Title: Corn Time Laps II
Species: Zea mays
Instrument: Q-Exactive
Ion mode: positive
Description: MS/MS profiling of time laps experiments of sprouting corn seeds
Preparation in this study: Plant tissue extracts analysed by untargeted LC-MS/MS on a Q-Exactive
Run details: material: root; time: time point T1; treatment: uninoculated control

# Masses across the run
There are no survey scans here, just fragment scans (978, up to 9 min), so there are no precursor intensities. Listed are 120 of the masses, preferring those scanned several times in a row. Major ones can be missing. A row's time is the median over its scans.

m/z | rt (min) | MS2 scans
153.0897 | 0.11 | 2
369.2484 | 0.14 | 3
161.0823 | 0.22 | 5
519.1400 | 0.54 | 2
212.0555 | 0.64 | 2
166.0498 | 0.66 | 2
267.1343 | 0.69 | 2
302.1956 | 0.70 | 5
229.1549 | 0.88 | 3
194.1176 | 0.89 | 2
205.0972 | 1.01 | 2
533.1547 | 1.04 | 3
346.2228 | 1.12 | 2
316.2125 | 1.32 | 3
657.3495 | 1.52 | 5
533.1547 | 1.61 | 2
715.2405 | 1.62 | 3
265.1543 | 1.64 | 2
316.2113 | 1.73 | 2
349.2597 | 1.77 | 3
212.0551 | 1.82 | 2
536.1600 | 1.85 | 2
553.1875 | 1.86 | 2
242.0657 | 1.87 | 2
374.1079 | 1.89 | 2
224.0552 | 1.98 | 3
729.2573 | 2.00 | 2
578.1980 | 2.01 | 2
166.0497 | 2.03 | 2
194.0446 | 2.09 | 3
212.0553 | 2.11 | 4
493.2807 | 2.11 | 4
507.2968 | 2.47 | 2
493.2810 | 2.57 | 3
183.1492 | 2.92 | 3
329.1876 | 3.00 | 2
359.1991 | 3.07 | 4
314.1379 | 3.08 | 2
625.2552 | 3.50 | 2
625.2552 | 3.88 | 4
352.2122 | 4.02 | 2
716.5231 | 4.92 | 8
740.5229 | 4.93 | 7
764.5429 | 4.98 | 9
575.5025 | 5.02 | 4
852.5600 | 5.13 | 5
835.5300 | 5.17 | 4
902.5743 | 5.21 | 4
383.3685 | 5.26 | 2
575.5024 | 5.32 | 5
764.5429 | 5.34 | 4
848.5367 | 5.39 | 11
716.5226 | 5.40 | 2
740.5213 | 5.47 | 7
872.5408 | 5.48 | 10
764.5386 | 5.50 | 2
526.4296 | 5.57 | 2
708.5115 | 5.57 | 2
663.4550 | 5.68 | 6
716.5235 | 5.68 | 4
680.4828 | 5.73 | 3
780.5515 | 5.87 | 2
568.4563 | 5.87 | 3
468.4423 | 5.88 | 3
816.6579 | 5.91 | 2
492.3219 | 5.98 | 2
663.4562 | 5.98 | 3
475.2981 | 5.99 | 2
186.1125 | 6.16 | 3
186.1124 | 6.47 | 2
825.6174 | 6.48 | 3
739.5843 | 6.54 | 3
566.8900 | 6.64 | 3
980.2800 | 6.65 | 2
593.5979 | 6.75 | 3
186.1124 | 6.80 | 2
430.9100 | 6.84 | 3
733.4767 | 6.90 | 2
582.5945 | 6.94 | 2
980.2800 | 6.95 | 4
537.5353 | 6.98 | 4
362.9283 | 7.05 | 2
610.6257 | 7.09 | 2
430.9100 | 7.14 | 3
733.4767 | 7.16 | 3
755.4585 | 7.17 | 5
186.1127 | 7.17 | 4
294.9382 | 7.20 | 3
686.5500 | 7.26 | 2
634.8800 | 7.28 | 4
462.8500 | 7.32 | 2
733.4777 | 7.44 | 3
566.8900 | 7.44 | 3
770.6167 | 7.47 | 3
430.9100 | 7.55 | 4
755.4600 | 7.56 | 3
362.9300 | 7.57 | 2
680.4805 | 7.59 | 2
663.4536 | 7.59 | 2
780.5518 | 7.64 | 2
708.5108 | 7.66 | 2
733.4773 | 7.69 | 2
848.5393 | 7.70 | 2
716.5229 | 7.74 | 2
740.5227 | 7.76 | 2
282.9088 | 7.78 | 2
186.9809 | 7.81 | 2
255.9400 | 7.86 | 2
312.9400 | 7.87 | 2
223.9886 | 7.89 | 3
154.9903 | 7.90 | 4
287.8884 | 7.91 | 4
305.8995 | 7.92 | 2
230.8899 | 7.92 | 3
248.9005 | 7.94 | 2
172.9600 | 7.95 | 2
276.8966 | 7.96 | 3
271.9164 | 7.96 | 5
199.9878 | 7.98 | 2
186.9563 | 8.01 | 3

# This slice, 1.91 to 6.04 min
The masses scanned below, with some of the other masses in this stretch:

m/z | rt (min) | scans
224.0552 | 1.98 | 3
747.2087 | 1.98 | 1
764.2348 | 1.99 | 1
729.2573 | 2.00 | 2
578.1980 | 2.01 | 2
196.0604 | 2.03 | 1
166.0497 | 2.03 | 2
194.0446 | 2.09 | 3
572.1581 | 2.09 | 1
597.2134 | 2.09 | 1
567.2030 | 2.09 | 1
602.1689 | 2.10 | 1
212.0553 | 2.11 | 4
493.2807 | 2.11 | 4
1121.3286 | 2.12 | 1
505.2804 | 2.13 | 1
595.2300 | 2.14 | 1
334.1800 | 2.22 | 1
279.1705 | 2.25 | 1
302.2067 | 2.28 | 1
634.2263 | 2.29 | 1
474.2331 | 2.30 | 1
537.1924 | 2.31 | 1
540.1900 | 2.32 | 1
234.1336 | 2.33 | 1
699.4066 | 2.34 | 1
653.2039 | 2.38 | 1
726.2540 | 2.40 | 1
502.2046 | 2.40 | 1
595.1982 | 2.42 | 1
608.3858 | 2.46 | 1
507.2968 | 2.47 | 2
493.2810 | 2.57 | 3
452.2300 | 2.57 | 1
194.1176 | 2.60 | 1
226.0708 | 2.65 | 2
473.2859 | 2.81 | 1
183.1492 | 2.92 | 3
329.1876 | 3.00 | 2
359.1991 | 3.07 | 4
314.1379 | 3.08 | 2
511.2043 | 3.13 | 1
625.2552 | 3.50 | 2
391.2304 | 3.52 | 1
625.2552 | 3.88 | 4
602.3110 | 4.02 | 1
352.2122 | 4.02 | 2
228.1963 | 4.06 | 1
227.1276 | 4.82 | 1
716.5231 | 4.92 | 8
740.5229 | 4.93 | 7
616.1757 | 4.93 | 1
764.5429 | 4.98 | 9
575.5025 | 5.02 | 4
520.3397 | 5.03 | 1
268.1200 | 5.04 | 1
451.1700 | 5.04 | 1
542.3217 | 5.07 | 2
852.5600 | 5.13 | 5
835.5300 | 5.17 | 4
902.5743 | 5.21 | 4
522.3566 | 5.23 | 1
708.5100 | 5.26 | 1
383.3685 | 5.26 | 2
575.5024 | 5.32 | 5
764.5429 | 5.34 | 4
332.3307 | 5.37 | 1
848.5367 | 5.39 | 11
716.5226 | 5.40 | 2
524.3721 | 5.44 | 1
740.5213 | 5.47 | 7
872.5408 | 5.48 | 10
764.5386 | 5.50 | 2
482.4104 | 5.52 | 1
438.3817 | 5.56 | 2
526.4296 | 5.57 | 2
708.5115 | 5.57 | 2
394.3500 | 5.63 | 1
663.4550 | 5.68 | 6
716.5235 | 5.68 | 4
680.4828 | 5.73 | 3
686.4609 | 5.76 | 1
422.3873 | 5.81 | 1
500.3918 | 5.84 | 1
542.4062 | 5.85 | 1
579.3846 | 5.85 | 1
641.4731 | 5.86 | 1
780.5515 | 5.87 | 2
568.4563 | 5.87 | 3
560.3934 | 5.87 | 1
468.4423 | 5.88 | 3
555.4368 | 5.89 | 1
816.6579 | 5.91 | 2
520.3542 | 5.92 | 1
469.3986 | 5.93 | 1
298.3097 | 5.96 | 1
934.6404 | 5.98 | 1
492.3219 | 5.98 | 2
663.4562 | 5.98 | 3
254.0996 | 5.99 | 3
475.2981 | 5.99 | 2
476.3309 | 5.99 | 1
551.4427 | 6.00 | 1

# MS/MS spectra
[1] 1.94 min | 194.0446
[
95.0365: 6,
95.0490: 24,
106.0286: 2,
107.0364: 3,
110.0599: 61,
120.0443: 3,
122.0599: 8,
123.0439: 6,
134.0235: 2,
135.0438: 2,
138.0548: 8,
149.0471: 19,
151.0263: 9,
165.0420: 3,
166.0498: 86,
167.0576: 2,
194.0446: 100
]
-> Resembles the [M+H]+ spectrum of Coixol (COc1ccc2[nH]c(=O)oc2c1, m/z 166.0499); the precursor differs by +CO. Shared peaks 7, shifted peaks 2. That gives C9H7NO4 ([M+H]+). The formula is firmer than the structure.
Assigned peaks: m/z 194.0446 C9H8NO4+ (precursor); m/z 166.0498 C8H8NO3+ loss of CO; m/z 151.0263 C7H5NO3+•; m/z 138.0548 C7H8NO2+ loss of C2O2; m/z 134.0235 C7H4NO2+ loss of C2H4O2; m/z 123.0439 C7H7O2+ loss of C2HNO2; m/z 122.0599 C7H8NO+ loss of C2O3; m/z 110.0599 C6H8NO+ loss of C3O3; m/z 106.0286 C6H4NO+ loss of C3H4O3; m/z 95.0490 C6H7O+ loss of C3HNO3

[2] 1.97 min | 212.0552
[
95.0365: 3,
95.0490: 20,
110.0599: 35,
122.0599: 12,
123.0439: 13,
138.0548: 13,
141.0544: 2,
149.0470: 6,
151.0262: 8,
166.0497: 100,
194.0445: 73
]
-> The ion is C9H10NO5+. Likely class: Benzoxazines.
Assigned peaks: m/z 194.0445 C9H8NO4+ loss of H2O; m/z 166.0497 C8H8NO3+ loss of CH2O2; m/z 138.0548 C7H8NO2+ loss of C2H2O3; m/z 123.0439 C7H7O2+ loss of C2H3NO3; m/z 122.0599 C7H8NO+ loss of C2H2O4; m/z 110.0599 C6H8NO+ loss of C3H2O4; m/z 95.0490 C6H7O+ loss of C3H3NO4

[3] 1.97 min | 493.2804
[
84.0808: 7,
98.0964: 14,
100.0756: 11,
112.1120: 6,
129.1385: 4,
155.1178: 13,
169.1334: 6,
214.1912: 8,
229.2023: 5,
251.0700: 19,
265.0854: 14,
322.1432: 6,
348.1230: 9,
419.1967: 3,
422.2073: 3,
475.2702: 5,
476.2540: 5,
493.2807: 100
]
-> Tentatively O=C1C2c3cc(ccc3OC2c2ccc(O)cc2)C2CC(O)=NCCCN1CCCCNCCCN2 or a related isomer (C28H36N4O4, [M+H]+).
Chance of each structure for C28H36N4O4 [M+H]+: O=C1C2c3cc(ccc3OC2c2ccc(O)cc2)C2CC(O)=NCCCN1CCCCNCCCN2, p=0.28; O=C1CC2NCCCNCCCCN(CCCN1)C(=O)C=Cc1ccc(O)c(c1)Oc1ccc2cc1, p=0.17; O=C1CC2NCCCCNCCCN(CCCN1)C(=O)C1c3cc2ccc3OC1c1ccc(O)cc1, p=0.05; O=C1CC2NCCCNCCCCN(CCCN1)C(=O)C1c3c(cccc32)OC1c1ccc(O)cc1, p=0.04; other, p=0.46
Assigned peaks: m/z 493.2807 C28H37N4O4+ (precursor); m/z 476.2540 C28H34N3O4+ loss of NH3; m/z 475.2702 C28H35N4O3+ loss of H2O; m/z 422.2073 C24H28N3O4+ loss of C4H9N; m/z 419.1967 C25H27N2O4+ loss of C3H10N2; m/z 348.1230 C21H18NO4+ loss of C7H19N3; m/z 322.1432 C20H20NO3+ loss of C8H17N3O; m/z 265.0854 C17H13O3+; m/z 251.0700 C16H11O3+; m/z 229.2023 C11H25N4O+; m/z 214.1912 C11H24N3O+; m/z 169.1334 C9H17N2O+; m/z 155.1178 C8H15N2O+; m/z 129.1385 C7H17N2+; m/z 112.1120 C7H14N+; m/z 100.0756 C5H10NO+; m/z 98.0964 C6H12N+; m/z 84.0808 C5H10N+

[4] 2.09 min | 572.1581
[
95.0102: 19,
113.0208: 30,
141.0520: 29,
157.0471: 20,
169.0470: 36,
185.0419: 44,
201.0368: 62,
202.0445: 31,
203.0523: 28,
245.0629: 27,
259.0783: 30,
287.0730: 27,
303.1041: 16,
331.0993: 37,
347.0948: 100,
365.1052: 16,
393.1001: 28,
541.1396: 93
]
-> Tentative composition C22H31NNaO15+.
Assigned peaks: m/z 541.1396 C21H28NNaO14+•; m/z 393.1001 C13H22NaO12+ loss of C9H9NO3; m/z 365.1052 C12H22NaO11+; m/z 347.0948 C12H20NaO10+; m/z 331.0993 C12H20NaO9+; m/z 303.1041 C11H20NaO8+; m/z 287.0730 C10H16NaO8+; m/z 259.0783 C9H16NaO7+; m/z 245.0629 C8H14NaO7+; m/z 203.0523 C6H12NaO6+; m/z 201.0368 C6H10NaO6+; m/z 185.0419 C6H10NaO5+; m/z 169.0470 C6H10NaO4+; m/z 157.0471 C5H10NaO4+; m/z 141.0520 C5H10NaO3+; m/z 113.0208 C3H6NaO3+; m/z 95.0102 C3H4NaO2+

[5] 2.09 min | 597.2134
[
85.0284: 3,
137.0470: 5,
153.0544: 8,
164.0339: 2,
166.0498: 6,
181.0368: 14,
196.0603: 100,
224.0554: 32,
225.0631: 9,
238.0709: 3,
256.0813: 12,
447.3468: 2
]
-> Ion C23H37N2O16+, likely [M+NH4]+ of C23H33NO16; structure open.
Assigned peaks: m/z 256.0813 C11H14NO6+; m/z 224.0554 C10H10NO5+; m/z 196.0603 C9H10NO4+; m/z 181.0368 C8H7NO4+•; m/z 166.0498 C8H8NO3+; m/z 153.0544 C8H9O3+

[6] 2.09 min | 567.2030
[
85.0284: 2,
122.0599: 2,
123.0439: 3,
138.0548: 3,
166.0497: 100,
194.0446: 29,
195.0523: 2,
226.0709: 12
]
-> Ion C22H35N2O15+, likely [M+NH4]+ of C22H31NO15; structure open. Likely class: Benzoxazines.
Chance of each structure for C22H31NO15 [M+NH4]+: COc1ccc2c(c1)OC(OC1OC(CO)C(O)C(OC3OC(CO)C(O)C(O)C3O)C1O)C(=O)N2OC (in silico), p=0.07; COc1ccc2c(c1)OC(OC1OC(COC3OC(CO)C(O)C(O)C3O)C(O)C(O)C1O)C(=O)N2OC (in silico), p=0.05; COc1ccc2c(c1)OC(OC1OC(CO)C(OC3OC(CO)C(O)C(O)C3O)C(O)C1O)C(=O)N2OC (in silico), p=0.04; other, p=0.84
Assigned peaks: m/z 226.0709 C10H12NO5+; m/z 194.0446 C9H8NO4+; m/z 166.0497 C8H8NO3+

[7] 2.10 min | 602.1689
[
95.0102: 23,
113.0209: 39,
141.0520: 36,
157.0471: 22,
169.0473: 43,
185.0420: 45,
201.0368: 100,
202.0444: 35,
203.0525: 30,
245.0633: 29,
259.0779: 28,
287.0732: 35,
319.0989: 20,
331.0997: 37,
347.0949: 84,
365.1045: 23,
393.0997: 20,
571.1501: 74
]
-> Elutes with scan 5, and the two masses fit one molecule, C23H33NO16, as [M+NH4]+ there and [M+Na]+ here. So this ion is probably C23H33NNaO16+.
Assigned peaks: m/z 571.1501 C22H30NNaO15+•; m/z 393.0997 C13H22NaO12+; m/z 365.1045 C12H22NaO11+; m/z 347.0949 C12H20NaO10+; m/z 331.0997 C12H20NaO9+; m/z 287.0732 C10H16NaO8+; m/z 259.0779 C9H16NaO7+; m/z 245.0633 C8H14NaO7+; m/z 203.0525 C6H12NaO6+; m/z 201.0368 C6H10NaO6+; m/z 185.0420 C6H10NaO5+; m/z 169.0473 C6H10NaO4+; m/z 157.0471 C5H10NaO4+; m/z 141.0520 C5H10NaO3+; m/z 113.0209 C3H6NaO3+; m/z 95.0102 C3H4NaO2+

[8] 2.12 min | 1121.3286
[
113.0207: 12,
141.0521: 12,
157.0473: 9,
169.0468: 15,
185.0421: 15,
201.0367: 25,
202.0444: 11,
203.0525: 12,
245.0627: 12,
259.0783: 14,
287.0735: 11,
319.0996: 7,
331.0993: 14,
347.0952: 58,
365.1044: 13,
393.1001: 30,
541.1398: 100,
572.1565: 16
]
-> Ion C44H62N2NaO30+, likely [2M+Na]+ of C22H31NO15; structure open. Likely class: Benzoxazines. This ion alone may not settle the call.
Assigned peaks: m/z 347.0952 C12H20NaO10+; m/z 287.0735 C10H16NaO8+; m/z 203.0525 C6H12NaO6+; m/z 201.0367 C6H10NaO6+; m/z 185.0421 C6H10NaO5+; m/z 169.0468 C6H10NaO4+; m/z 157.0473 C5H10NaO4+; m/z 141.0521 C5H10NaO3+; m/z 113.0207 C3H6NaO3+

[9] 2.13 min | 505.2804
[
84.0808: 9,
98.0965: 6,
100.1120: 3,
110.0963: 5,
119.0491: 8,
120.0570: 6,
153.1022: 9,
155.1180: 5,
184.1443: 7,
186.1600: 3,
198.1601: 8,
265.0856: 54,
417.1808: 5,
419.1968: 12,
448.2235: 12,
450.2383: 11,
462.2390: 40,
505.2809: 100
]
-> Tentative composition C29H37N4O4+.
Assigned peaks: m/z 505.2809 C29H37N4O4+ (precursor); m/z 462.2390 C27H32N3O4+ loss of C2H5N; m/z 450.2383 C26H32N3O4+ loss of C3H5N; m/z 448.2235 C26H30N3O4+ loss of C3H7N; m/z 419.1968 C25H27N2O4+ loss of C4H10N2; m/z 417.1808 C25H25N2O4+ loss of C4H12N2; m/z 265.0856 C17H13O3+; m/z 198.1601 C10H20N3O+; m/z 186.1600 C9H20N3O+; m/z 184.1443 C9H18N3O+; m/z 155.1180 C8H15N2O+; m/z 153.1022 C8H13N2O+; m/z 120.0570 C8H8O+•; m/z 119.0491 C8H7O+; m/z 110.0963 C7H12N+; m/z 100.1120 C6H14N+; m/z 98.0965 C6H12N+; m/z 84.0808 C5H10N+

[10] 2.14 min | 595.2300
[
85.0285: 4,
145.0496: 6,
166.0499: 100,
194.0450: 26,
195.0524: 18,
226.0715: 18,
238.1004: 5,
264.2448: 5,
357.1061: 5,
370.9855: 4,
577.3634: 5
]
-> Tentative formulas, best first: C26H40N2NaO10S+, score 0.29.

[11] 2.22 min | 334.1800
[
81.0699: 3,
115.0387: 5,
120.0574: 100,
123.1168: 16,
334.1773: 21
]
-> Ion C16H29ClNO4+, likely [M+H]+ of C16H28ClNO4; structure open.
Chance of each structure for C16H28ClNO4 [M+H]+: CC1(C)CC(OC(=O)CCCC(=O)O)CC(C)(C)N1CCCl (in silico), p=0.14; other, p=0.86
Assigned peaks: m/z 334.1773 C16H29ClNO4+ (precursor); m/z 123.1168 C9H15+; m/z 120.0574 C5H11ClN+; m/z 115.0387 C5H7O3+

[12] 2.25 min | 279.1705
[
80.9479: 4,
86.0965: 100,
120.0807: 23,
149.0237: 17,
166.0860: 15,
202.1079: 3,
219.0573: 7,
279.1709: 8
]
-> Tentatively H-Leu-Phe-OH, CC(C)CC(N)C(=O)NC(Cc1ccccc1)C(=O)O or a related isomer (C15H22N2O3, [M+H]+). Likely class: Carboxylic acids and derivatives.
Assigned peaks: m/z 279.1709 C15H23N2O3+ (precursor); m/z 166.0860 C9H12NO2+ loss of C6H11NO; m/z 149.0237 C8H5O3+ loss of C7H18N2; m/z 120.0807 C8H10N+ loss of C7H13NO3; m/z 86.0965 C5H12N+ loss of C10H11NO3

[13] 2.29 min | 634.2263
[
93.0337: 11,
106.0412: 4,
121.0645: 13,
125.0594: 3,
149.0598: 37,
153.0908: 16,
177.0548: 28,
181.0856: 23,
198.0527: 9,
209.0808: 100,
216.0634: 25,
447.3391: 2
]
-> Fragments with one fitting formula: 93.0337 C6H5O+. Tentative formulas, best first: C27H41NO14P+, score 0.40; C32H37NNaO11+, score 0.29.

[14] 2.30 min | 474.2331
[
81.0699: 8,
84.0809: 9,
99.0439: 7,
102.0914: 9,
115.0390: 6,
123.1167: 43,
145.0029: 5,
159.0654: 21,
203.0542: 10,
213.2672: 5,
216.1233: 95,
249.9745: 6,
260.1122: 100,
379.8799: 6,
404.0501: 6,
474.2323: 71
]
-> Tentative composition C22H36NO10+.
Assigned peaks: m/z 474.2323 C22H36NO10+ (precursor); m/z 260.1122 C11H18NO6+; m/z 216.1233 C10H18NO4+; m/z 203.0542 C8H11O6+; m/z 159.0654 C7H11O4+; m/z 123.1167 C9H15+; m/z 115.0390 C5H7O3+; m/z 102.0914 C5H12NO+; m/z 99.0439 C5H7O2+; m/z 84.0809 C5H10N+; m/z 81.0699 C6H9+

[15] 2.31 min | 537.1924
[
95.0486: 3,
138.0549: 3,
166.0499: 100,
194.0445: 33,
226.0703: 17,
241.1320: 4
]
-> Tentative formulas, best first: C21H33N2O14+, score 0.77. Top candidate: [M+H]+ of C21H32N2O14. If C21H33N2O14+: fragments: 226.0703 C10H12NO5+, 194.0445 C9H8NO4+, 166.0499 C8H8NO3+.

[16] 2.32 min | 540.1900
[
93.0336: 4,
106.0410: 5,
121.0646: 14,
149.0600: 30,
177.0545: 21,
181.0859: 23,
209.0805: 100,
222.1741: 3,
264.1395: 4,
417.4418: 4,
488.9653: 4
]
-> Fragments with one fitting formula: 121.0646 C8H9O+. Tentative formulas, best first: C21H34NO15+, score 0.21.

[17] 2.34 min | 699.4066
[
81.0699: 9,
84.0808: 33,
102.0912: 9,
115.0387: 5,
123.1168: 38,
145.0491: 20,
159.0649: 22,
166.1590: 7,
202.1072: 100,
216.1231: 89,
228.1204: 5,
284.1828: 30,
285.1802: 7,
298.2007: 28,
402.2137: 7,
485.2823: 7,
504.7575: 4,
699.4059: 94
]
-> Tentative composition C36H55N6O8+. This ion alone may not settle the call.
Assigned peaks: m/z 699.4059 C36H55N6O8+ (precursor); m/z 298.2007 C16H28NO4+; m/z 285.1802 C14H25N2O4+; m/z 284.1828 C10H26N3O6+; m/z 216.1231 C10H18NO4+; m/z 202.1072 C9H16NO4+; m/z 166.1590 C11H20N+; m/z 159.0649 C7H11O4+; m/z 145.0491 C6H9O4+; m/z 123.1168 C9H15+; m/z 115.0387 C5H7O3+; m/z 102.0912 C5H12NO+; m/z 84.0808 C5H10N+; m/z 81.0699 C6H9+

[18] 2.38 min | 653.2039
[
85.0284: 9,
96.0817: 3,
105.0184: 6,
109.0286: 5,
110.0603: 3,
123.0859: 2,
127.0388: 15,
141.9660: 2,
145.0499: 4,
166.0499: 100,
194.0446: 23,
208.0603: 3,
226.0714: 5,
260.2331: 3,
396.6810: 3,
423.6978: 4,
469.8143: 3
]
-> Fragments with one fitting formula: 127.0388 C6H7O3+, 109.0286 C6H5O2+, 105.0184 C3H5O4+, 85.0284 C4H5O2+.

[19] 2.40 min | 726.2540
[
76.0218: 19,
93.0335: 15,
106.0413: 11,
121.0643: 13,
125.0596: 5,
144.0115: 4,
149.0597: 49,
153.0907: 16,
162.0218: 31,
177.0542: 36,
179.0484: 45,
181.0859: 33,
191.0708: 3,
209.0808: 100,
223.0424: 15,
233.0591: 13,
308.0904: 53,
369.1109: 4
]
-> Tentative composition C32H44N3O14S+. Likely class: Carboxylic acids and derivatives.
Chance of each structure for C32H43N3O14S [M+H]+: COc1cc(C(SCC(NC(=O)CCC(N)C(=O)O)C(=O)NCC(=O)O)C(CO)Oc2c(OC)cc(C=CCO)cc2OC)cc(OC)c1O (in silico), p=0.12; other, p=0.88
Assigned peaks: m/z 223.0424 C11H11O3S+; m/z 209.0808 C11H13O4+; m/z 181.0859 C10H13O3+; m/z 177.0542 C10H9O3+; m/z 162.0218 C5H8NO3S+; m/z 153.0907 C9H13O2+; m/z 149.0597 C9H9O2+; m/z 125.0596 C7H9O2+; m/z 121.0643 C8H9O+; m/z 106.0413 C7H6O+•; m/z 93.0335 C6H5O+; m/z 76.0218 C2H6NS+

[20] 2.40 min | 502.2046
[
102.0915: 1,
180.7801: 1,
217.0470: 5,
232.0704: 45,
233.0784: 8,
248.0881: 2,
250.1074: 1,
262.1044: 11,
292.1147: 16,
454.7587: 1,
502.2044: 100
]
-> Ion C24H33NNaO9+, likely [M+Na]+ of C24H33NO9; structure open.
Chance of each structure for C24H33NO9 [M+Na]+: COc1cc(C(NCCO)C(CO)Oc2c(OC)cc(C=CCO)cc2OC)cc(OC)c1O (in silico), p=0.20; other, p=0.80
Assigned peaks: m/z 502.2044 C24H33NNaO9+ (precursor); m/z 292.1147 C13H19NNaO5+; m/z 262.1044 C12H17NNaO4+; m/z 248.0881 C11H15NNaO4+; m/z 233.0784 C11H14NaO4+; m/z 232.0704 C11H13NaO4+•; m/z 217.0470 C10H10NaO4+

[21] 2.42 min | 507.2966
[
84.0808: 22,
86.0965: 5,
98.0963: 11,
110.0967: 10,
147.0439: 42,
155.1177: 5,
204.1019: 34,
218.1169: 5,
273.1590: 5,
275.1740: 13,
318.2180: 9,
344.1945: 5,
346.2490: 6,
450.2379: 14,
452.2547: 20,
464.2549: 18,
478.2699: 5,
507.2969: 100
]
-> Ion C29H39N4O4+, likely [M+H]+ of C29H38N4O4; structure open.
Assigned peaks: m/z 507.2969 C29H39N4O4+ (precursor); m/z 478.2699 C28H36N3O4+ loss of CH3N; m/z 464.2549 C27H34N3O4+ loss of C2H5N; m/z 452.2547 C26H34N3O4+ loss of C3H5N; m/z 450.2379 C26H32N3O4+ loss of C3H7N; m/z 346.2490 C20H32N3O2+ loss of C9H7NO2; m/z 318.2180 C18H28N3O2+ loss of C11H11NO2; m/z 273.1590 C16H21N2O2+; m/z 218.1169 C13H16NO2+; m/z 204.1019 C12H14NO2+; m/z 155.1177 C8H15N2O+; m/z 147.0439 C9H7O2+; m/z 110.0967 C7H12N+; m/z 98.0963 C6H12N+; m/z 86.0965 C5H12N+; m/z 84.0808 C5H10N+

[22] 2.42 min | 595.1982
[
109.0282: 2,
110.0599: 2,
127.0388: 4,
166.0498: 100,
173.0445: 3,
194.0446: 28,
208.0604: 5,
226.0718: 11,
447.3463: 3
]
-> Tentative composition C23H35N2O16+.
Assigned peaks: m/z 226.0718 C10H12NO5+; m/z 208.0604 C10H10NO4+; m/z 194.0446 C9H8NO4+; m/z 166.0498 C8H8NO3+

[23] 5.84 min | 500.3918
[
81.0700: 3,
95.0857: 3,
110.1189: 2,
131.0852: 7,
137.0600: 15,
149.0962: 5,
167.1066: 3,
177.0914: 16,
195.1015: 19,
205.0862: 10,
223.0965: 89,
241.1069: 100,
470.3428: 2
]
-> Fragments with one fitting formula: 131.0852 C10H11+. Tentative formulas, best first: C26H55NNaO6+, score 0.20.

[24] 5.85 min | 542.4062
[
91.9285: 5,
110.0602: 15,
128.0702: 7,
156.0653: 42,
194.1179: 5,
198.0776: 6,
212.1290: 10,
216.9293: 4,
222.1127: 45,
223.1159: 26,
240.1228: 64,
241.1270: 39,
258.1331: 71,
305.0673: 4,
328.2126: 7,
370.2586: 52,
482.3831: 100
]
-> Ion C30H56NO7+, likely [M+H]+ of C30H55NO7; structure open.
Assigned peaks: m/z 482.3831 C28H52NO5+ loss of C2H4O2; m/z 370.2586 C20H36NO5+ loss of C10H20O2; m/z 328.2126 C17H30NO5+; m/z 258.1331 C12H20NO5+; m/z 240.1228 C12H18NO4+; m/z 222.1127 C12H16NO3+; m/z 212.1290 C11H18NO3+; m/z 194.1179 C11H16NO2+; m/z 156.0653 C7H10NO3+; m/z 128.0702 C6H10NO2+; m/z 110.0602 C6H8NO+

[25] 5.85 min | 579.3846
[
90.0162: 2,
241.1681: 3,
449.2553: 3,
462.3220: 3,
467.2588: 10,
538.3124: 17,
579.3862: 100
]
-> Tentative composition C31H56NaO8+. This ion alone may not settle the call.

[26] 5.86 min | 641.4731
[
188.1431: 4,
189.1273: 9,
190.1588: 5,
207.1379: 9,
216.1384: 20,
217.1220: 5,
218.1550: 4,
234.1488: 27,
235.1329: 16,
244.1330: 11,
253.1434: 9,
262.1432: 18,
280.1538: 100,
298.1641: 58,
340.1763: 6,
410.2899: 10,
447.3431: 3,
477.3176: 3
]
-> Tentative composition C35H65N2O8+.
Assigned peaks: m/z 410.2899 C23H40NO5+; m/z 340.1763 C17H26NO6+; m/z 298.1641 C15H24NO5+; m/z 280.1538 C15H22NO4+; m/z 262.1432 C15H20NO3+; m/z 253.1434 C14H21O4+; m/z 244.1330 C15H18NO2+; m/z 235.1329 C14H19O3+; m/z 234.1488 C14H20NO2+; m/z 217.1220 C14H17O2+; m/z 216.1384 C14H18NO+; m/z 207.1379 C13H19O2+; m/z 190.1588 C13H20N+; m/z 189.1273 C13H17O+

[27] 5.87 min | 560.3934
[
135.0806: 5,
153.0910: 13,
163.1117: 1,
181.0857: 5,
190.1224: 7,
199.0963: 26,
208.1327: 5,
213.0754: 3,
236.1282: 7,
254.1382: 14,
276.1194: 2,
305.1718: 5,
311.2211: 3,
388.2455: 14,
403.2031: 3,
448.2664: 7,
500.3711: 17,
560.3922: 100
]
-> Tentative composition C31H55NNaO6+. This ion alone may not settle the call.
Assigned peaks: m/z 560.3922 C31H55NNaO6+ (precursor); m/z 500.3711 C29H51NNaO4+ loss of C2H4O2; m/z 448.2664 C23H39NNaO6+ loss of C8H16; m/z 388.2455 C21H35NNaO4+ loss of C10H20O2; m/z 311.2211 C18H31O4+; m/z 305.1718 C16H26NaO4+; m/z 276.1194 C13H19NNaO4+; m/z 254.1382 C13H20NO4+; m/z 236.1282 C13H18NO3+; m/z 213.0754 C10H13O5+; m/z 208.1327 C12H18NO2+; m/z 199.0963 C10H15O4+; m/z 190.1224 C12H16NO+; m/z 181.0857 C10H13O3+; m/z 163.1117 C11H15O+; m/z 153.0910 C9H13O2+; m/z 135.0806 C9H11O+

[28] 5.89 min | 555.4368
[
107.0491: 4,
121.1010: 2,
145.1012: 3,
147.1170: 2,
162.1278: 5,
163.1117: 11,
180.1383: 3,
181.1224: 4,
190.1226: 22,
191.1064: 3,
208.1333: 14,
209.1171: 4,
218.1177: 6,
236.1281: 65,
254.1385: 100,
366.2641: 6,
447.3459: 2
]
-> Tentative composition C31H59N2O6+.
Assigned peaks: m/z 366.2641 C21H36NO4+ loss of C10H23NO2; m/z 254.1385 C13H20NO4+; m/z 236.1281 C13H18NO3+; m/z 218.1177 C13H16NO2+; m/z 208.1333 C12H18NO2+; m/z 190.1226 C12H16NO+; m/z 181.1224 C11H17O2+; m/z 163.1117 C11H15O+; m/z 162.1278 C11H16N+; m/z 107.0491 C7H7O+

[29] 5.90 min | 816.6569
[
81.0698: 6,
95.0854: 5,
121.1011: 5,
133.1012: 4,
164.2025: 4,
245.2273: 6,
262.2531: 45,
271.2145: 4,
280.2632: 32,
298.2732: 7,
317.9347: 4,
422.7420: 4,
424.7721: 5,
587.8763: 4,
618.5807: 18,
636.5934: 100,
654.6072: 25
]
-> Tentatively the lipid HexCer 40:1;O4 (C46H89NO10, [M+H]+).
Assigned peaks: m/z 636.5934 C40H78NO4+ loss of C6H12O6; m/z 618.5807 C40H76NO3+ loss of C6H14O7; m/z 298.2732 C18H36NO2+; m/z 280.2632 C18H34NO+; m/z 262.2531 C18H32N+; m/z 245.2273 C18H29+; m/z 133.1012 C10H13+; m/z 121.1011 C9H13+; m/z 95.0854 C7H11+; m/z 81.0698 C6H9+

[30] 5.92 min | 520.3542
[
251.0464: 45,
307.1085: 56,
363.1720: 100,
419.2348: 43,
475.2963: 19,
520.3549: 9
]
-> Tentatively bis(2,4-ditert-butylphenyl) ethyl phosphate, CCOP(=O)(Oc1ccc(C(C)(C)C)cc1C(C)(C)C)Oc1ccc(C(C)(C)C)cc1C(C)(C)C (C30H47O4P, [M+NH4]+).
Chance of each structure for C30H47O4P [M+NH4]+: bis(2,4-ditert-butylphenyl) ethyl phosphate, CCOP(=O)(Oc1ccc(C(C)(C)C)cc1C(C)(C)C)Oc1ccc(C(C)(C)C)cc1C(C)(C)C, p=0.65; other, p=0.35
Assigned peaks: m/z 520.3549 C30H51NO4P+ (precursor); m/z 475.2963 C28H44O4P+ loss of C2H7N; m/z 419.2348 C24H36O4P+ loss of C6H15N; m/z 363.1720 C20H28O4P+ loss of C10H23N; m/z 307.1085 C16H20O4P+; m/z 251.0464 C12H12O4P+

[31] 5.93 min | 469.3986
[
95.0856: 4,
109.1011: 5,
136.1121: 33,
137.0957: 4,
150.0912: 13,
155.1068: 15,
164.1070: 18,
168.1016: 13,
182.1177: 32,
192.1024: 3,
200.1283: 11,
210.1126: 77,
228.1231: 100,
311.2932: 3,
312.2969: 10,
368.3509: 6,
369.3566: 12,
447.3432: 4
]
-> Fragments with one fitting formula: 164.1070 C10H14NO+, 155.1068 C9H15O2+, 150.0912 C9H12NO+, 136.1121 C9H14N+, 109.1011 C8H13+. Tentative formulas, best first: C27H53N2O4+, score 0.41.

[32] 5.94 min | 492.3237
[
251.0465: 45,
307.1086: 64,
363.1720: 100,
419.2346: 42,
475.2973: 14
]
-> Tentatively bis(2,4-ditert-butylphenyl) hydrogen phosphate, CC(C)(C)c1ccc(OP(=O)(O)Oc2ccc(C(C)(C)C)cc2C(C)(C)C)c(C(C)(C)C)c1 (C28H43O4P, [M+NH4]+). Likely class: Organic phosphoric acids and derivatives.
Chance of each structure for C28H43O4P [M+NH4]+: bis(2,4-ditert-butylphenyl) hydrogen phosphate, CC(C)(C)c1ccc(OP(=O)(O)Oc2ccc(C(C)(C)C)cc2C(C)(C)C)c(C(C)(C)C)c1, p=0.64; bis(2,6-ditert-butylphenyl) hydrogen phosphate, CC(C)(C)c1cccc(C(C)(C)C)c1OP(=O)(O)Oc1c(C(C)(C)C)cccc1C(C)(C)C, p=0.04; bis(3,5-ditert-butylphenyl) hydrogen phosphate, CC(C)(C)c1cc(OP(=O)(O)Oc2cc(C(C)(C)C)cc(C(C)(C)C)c2)cc(C(C)(C)C)c1, p=0.03; other, p=0.29
Assigned peaks: m/z 475.2973 C28H44O4P+ loss of NH3; m/z 419.2346 C24H36O4P+ loss of C4H11N; m/z 363.1720 C20H28O4P+ loss of C8H19N; m/z 307.1086 C16H20O4P+ loss of C12H27N; m/z 251.0465 C12H12O4P+

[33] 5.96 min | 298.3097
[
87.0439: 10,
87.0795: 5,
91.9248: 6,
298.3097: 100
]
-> Tentative composition C19H40NO+.

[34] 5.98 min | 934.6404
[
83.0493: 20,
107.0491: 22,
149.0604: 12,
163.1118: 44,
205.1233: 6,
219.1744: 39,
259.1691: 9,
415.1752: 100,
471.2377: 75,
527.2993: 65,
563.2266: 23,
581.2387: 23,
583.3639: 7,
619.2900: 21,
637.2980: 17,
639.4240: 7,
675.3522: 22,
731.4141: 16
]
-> [M+NH4]+ of C56H84O10, probably CC(C)(C)c1cc(CCC(=O)OCC(CO)(COC(=O)CCc2cc(C(C)(C)C)c(O)c(C(C)(C)C)c2)COC(=O)CCc2cc(C(C)(C)C)c(O)c(C(C)(C)C)c2)cc(C(C)(C)C)c1O.
Chance of each structure for C56H84O10 [M+NH4]+: CC(C)(C)c1cc(CCC(=O)OCC(CO)(COC(=O)CCc2cc(C(C)(C)C)c(O)c(C(C)(C)C)c2)COC(=O)CCc2cc(C(C)(C)C)c(O)c(C(C)(C)C)c2)cc(C(C)(C)C)c1O, p=0.74; other, p=0.26
Assigned peaks: m/z 639.4240 C39H59O7+; m/z 637.2980 C36H45O10+; m/z 583.3639 C35H51O7+; m/z 581.2387 C32H37O10+; m/z 527.2993 C31H43O7+; m/z 471.2377 C27H35O7+; m/z 415.1752 C23H27O7+; m/z 259.1691 C17H23O2+; m/z 219.1744 C15H23O+ (piece *Cc1cc(C(C)(C)C)c(O)c(C(C)(C)C)c1); m/z 205.1233 C13H17O2+; m/z 163.1118 C11H15O+; m/z 149.0604 C9H9O2+; m/z 107.0491 C7H7O+ hydroxybenzyl; m/z 83.0493 C5H7O+

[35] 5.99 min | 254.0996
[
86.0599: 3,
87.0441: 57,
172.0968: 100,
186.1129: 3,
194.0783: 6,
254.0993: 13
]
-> Tentatively 2-[acetyl(2-acetyloxyethyl)amino]ethyl acetate, CC(=O)OCCN(CCOC(C)=O)C(C)=O (C10H17NO5, [M+Na]+). Likely class: Carboxylic acids and derivatives.
Chance of each structure for C10H17NO5 [M+Na]+: 2-[acetyl(2-acetyloxyethyl)amino]ethyl acetate, CC(=O)OCCN(CCOC(C)=O)C(C)=O, p=0.65; other, p=0.35
Assigned peaks: m/z 254.0993 C10H17NNaO5+ (precursor); m/z 194.0783 C8H13NNaO3+ loss of C2H4O2; m/z 172.0968 C8H14NO3+ loss of C2H3NaO2; m/z 87.0441 C4H7O2+ loss of C6H10NNaO3

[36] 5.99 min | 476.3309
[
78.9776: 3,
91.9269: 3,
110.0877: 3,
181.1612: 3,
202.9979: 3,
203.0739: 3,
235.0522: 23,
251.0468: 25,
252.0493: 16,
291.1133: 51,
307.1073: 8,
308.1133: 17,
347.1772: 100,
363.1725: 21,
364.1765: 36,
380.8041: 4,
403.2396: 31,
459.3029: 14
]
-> Tentative composition C28H47NO3P+.
Chance of each structure for C28H43O3P [M+NH4]+: bis(2,4-ditert-butylphenyl) hydrogen phosphite, CC(C)(C)c1ccc(OP(O)Oc2ccc(C(C)(C)C)cc2C(C)(C)C)c(C(C)(C)C)c1, p=0.45; bis(2,6-ditert-butylphenyl) hydrogen phosphite, CC(C)(C)c1cccc(C(C)(C)C)c1OP(O)Oc1c(C(C)(C)C)cccc1C(C)(C)C, p=0.07; other, p=0.48
Assigned peaks: m/z 459.3029 C28H44O3P+ loss of NH3; m/z 403.2396 C24H36O3P+ loss of C4H11N; m/z 347.1772 C20H28O3P+ loss of C8H19N; m/z 291.1133 C16H20O3P+ loss of C12H27N; m/z 235.0522 C12H12O3P+

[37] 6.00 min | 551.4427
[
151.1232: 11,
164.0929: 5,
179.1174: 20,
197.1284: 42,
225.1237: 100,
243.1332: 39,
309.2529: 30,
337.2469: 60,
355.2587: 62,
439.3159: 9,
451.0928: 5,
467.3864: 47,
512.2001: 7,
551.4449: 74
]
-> Tentative composition C32H59N2O5+. Likely class: Carboxylic acids and derivatives.
Assigned peaks: m/z 551.4449 C32H59N2O5+ (precursor); m/z 439.3159 C24H43N2O5+ loss of C8H16; m/z 355.2587 C19H35N2O4+ loss of C13H24O; m/z 309.2529 C18H33N2O2+; m/z 243.1332 C11H19N2O4+; m/z 225.1237 C11H17N2O3+; m/z 197.1284 C10H17N2O2+; m/z 179.1174 C10H15N2O+; m/z 151.1232 C9H15N2+

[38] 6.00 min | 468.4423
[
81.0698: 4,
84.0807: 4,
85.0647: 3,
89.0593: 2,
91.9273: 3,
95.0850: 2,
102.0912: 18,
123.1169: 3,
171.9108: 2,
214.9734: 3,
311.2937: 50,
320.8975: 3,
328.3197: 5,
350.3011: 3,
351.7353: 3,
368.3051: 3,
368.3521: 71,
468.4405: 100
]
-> Tentatively CCCCCCCCCCCCCCCCCC(=O)OCCN1C(C)(C)CC(O)CC1(C)C or a related isomer (C29H57NO3, [M+H]+). Likely class: Fatty Acyls.
Assigned peaks: m/z 468.4405 C29H58NO3+ (precursor); m/z 368.3521 C23H46NO2+ loss of C6H12O; m/z 328.3197 C20H42NO2+ loss of C9H16O; m/z 311.2937 C20H39O2+ loss of C9H19NO; m/z 123.1169 C9H15+; m/z 102.0912 C5H12NO+; m/z 85.0647 C5H9O+; m/z 84.0807 C5H10N+; m/z 81.0698 C6H9+

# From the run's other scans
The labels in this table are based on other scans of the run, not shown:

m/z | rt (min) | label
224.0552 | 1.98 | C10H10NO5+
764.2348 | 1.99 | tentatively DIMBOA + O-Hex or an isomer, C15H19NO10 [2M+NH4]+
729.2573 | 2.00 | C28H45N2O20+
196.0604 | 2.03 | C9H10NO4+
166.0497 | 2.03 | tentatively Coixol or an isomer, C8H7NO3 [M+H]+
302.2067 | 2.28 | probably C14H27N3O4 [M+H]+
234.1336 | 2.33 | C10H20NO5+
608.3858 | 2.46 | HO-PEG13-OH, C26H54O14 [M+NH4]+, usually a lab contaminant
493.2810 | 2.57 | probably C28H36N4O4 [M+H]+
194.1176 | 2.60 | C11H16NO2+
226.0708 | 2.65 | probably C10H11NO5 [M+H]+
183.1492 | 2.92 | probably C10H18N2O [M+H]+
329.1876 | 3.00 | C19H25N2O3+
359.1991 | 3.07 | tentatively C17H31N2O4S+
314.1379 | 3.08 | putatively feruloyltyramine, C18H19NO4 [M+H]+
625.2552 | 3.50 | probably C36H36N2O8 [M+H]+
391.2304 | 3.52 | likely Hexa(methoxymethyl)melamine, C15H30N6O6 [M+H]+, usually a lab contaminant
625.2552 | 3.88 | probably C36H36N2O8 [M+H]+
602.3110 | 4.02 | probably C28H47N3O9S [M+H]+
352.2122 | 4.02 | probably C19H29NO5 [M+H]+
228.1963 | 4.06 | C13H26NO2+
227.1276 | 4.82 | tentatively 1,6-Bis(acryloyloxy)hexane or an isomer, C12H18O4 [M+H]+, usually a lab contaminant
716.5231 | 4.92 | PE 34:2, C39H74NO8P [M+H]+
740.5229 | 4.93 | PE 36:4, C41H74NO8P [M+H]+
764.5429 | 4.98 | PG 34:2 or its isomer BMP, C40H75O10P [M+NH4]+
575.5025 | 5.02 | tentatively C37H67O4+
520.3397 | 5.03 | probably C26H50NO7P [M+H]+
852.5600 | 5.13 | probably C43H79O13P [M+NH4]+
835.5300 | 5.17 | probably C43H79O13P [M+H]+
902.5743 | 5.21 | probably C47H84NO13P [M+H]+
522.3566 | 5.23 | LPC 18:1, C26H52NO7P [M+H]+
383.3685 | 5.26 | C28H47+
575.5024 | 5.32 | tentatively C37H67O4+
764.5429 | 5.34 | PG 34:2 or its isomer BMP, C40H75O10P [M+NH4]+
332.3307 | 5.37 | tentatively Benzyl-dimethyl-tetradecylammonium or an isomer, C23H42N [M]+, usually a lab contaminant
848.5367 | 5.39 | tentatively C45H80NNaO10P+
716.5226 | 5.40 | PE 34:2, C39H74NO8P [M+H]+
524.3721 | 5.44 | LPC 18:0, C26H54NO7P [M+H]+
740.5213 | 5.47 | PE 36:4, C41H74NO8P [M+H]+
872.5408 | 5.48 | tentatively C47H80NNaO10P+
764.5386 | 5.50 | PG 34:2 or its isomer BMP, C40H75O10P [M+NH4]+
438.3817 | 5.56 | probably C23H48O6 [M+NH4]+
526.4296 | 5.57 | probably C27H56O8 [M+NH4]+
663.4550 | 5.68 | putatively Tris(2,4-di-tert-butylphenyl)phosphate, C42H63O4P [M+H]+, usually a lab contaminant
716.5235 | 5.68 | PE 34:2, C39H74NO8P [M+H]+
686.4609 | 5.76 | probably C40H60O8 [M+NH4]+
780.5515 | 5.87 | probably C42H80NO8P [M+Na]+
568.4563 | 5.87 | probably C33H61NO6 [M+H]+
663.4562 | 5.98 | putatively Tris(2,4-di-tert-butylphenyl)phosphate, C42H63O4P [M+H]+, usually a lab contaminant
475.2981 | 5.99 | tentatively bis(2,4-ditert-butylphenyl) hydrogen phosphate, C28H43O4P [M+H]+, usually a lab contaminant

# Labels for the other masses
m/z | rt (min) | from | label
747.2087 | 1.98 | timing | probably [2M+H]+ of the molecule that gives 764.2348 (tentatively DIMBOA + O-Hex or an isomer)
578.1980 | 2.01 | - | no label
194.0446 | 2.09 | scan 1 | probably C9H7NO4 [M+H]+
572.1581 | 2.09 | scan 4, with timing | probably [M+Na]+ of the molecule that gives 567.2030 (C22H31NO15)
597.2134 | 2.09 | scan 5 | probably C23H33NO16 [M+NH4]+
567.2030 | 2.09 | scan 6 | probably C22H31NO15 [M+NH4]+
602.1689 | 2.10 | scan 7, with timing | probably [M+Na]+ of the molecule that gives 597.2134 (C23H33NO16)
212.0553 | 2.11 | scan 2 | C9H10NO5+
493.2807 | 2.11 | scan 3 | tentatively O=C1C2c3cc(ccc3OC2c2ccc(O)cc2)C2CC(O)=NCCCN1CCCCNCCCN2 or an isomer, C28H36N4O4 [M+H]+
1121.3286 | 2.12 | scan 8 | probably C22H31NO15 [2M+Na]+
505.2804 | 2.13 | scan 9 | tentatively C29H37N4O4+
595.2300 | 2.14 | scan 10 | no label
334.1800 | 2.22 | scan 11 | probably C16H28ClNO4 [M+H]+
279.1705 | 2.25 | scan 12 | tentatively H-Leu-Phe-OH or an isomer, C15H22N2O3 [M+H]+
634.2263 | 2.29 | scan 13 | no label
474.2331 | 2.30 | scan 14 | tentatively C22H36NO10+
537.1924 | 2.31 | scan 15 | no label
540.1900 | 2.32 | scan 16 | no label
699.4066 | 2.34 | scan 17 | tentatively C36H55N6O8+
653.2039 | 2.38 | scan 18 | no label
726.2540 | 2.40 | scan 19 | tentatively C32H44N3O14S+
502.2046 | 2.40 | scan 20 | probably C24H33NO9 [M+Na]+
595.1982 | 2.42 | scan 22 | tentatively C23H35N2O16+
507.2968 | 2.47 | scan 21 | probably C29H38N4O4 [M+H]+
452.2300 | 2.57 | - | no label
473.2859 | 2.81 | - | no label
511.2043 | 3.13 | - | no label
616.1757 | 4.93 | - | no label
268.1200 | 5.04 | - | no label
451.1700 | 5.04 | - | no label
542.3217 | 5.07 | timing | probably [M+Na]+ of the molecule that gives 520.3397 (C26H50NO7P)
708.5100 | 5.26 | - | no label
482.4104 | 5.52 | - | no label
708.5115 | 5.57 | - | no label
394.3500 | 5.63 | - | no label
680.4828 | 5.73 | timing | probably [M+NH4]+ of the molecule that gives 663.4550 (putatively Tris(2,4-di-tert-butylphenyl)phosphate), usually a lab contaminant
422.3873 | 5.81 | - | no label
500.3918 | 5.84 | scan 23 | no label
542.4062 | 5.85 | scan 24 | probably C30H55NO7 [M+H]+
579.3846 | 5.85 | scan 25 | tentatively C31H56NaO8+
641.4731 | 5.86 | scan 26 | tentatively C35H65N2O8+
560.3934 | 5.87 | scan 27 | tentatively C31H55NNaO6+
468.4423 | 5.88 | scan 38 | tentatively CCCCCCCCCCCCCCCCCC(=O)OCCN1C(C)(C)CC(O)CC1(C)C or an isomer, C29H57NO3 [M+H]+, usually a lab contaminant
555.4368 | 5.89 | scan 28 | tentatively C31H59N2O6+
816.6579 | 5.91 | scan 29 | tentatively HexCer 40:1;O4, C46H89NO10 [M+H]+
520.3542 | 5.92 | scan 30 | tentatively bis(2,4-ditert-butylphenyl) ethyl phosphate, C30H47O4P [M+NH4]+, usually a lab contaminant
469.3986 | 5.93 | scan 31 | no label
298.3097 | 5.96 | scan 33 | tentatively C19H40NO+
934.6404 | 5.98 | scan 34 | likely CC(C)(C)c1cc(CCC(=O)OCC(CO)(COC(=O)CCc2cc(C(C)(C)C)c(O)c(C(C)(C)C)c2)COC(=O)CCc2cc(C(C)(C)C)c(O)c(C(C)(C)C)c2)cc(C(C)(C)C)c1O, C56H84O10 [M+NH4]+, usually a lab contaminant
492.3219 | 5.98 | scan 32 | tentatively bis(2,4-ditert-butylphenyl) hydrogen phosphate, C28H43O4P [M+NH4]+, usually a lab contaminant
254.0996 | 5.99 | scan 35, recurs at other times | tentatively 2-[acetyl(2-acetyloxyethyl)amino]ethyl acetate, C10H17NO5 [M+Na]+, usually a lab contaminant (perhaps background, or a peak's tail)
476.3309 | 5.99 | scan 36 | tentatively C28H47NO3P+
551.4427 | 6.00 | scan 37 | tentatively C32H59N2O5+

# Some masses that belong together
- At 1.99 min, 2 masses probably come from one molecule, tentatively DIMBOA + O-Hex or an isomer (C15H19NO10): 764.2348 [2M+NH4]+ and 747.2087 [2M+H]+.
- At 2.09 min, 2 masses probably come from one molecule, C23H33NO16: 597.2134 [M+NH4]+ and 602.1689 [M+Na]+.
- At 2.09 min, 2 masses probably come from one molecule, C22H31NO15: 567.2030 [M+NH4]+ and 572.1581 [M+Na]+.
- At 5.03 min, 2 masses probably come from one molecule, C26H50NO7P: 520.3397 [M+H]+ and 542.3217 [M+Na]+.
- At 5.68 min, 2 masses probably come from one molecule, putatively Tris(2,4-di-tert-butylphenyl)phosphate (C42H63O4P), usually a lab contaminant: 663.4550 [M+H]+ and 680.4828 [M+NH4]+.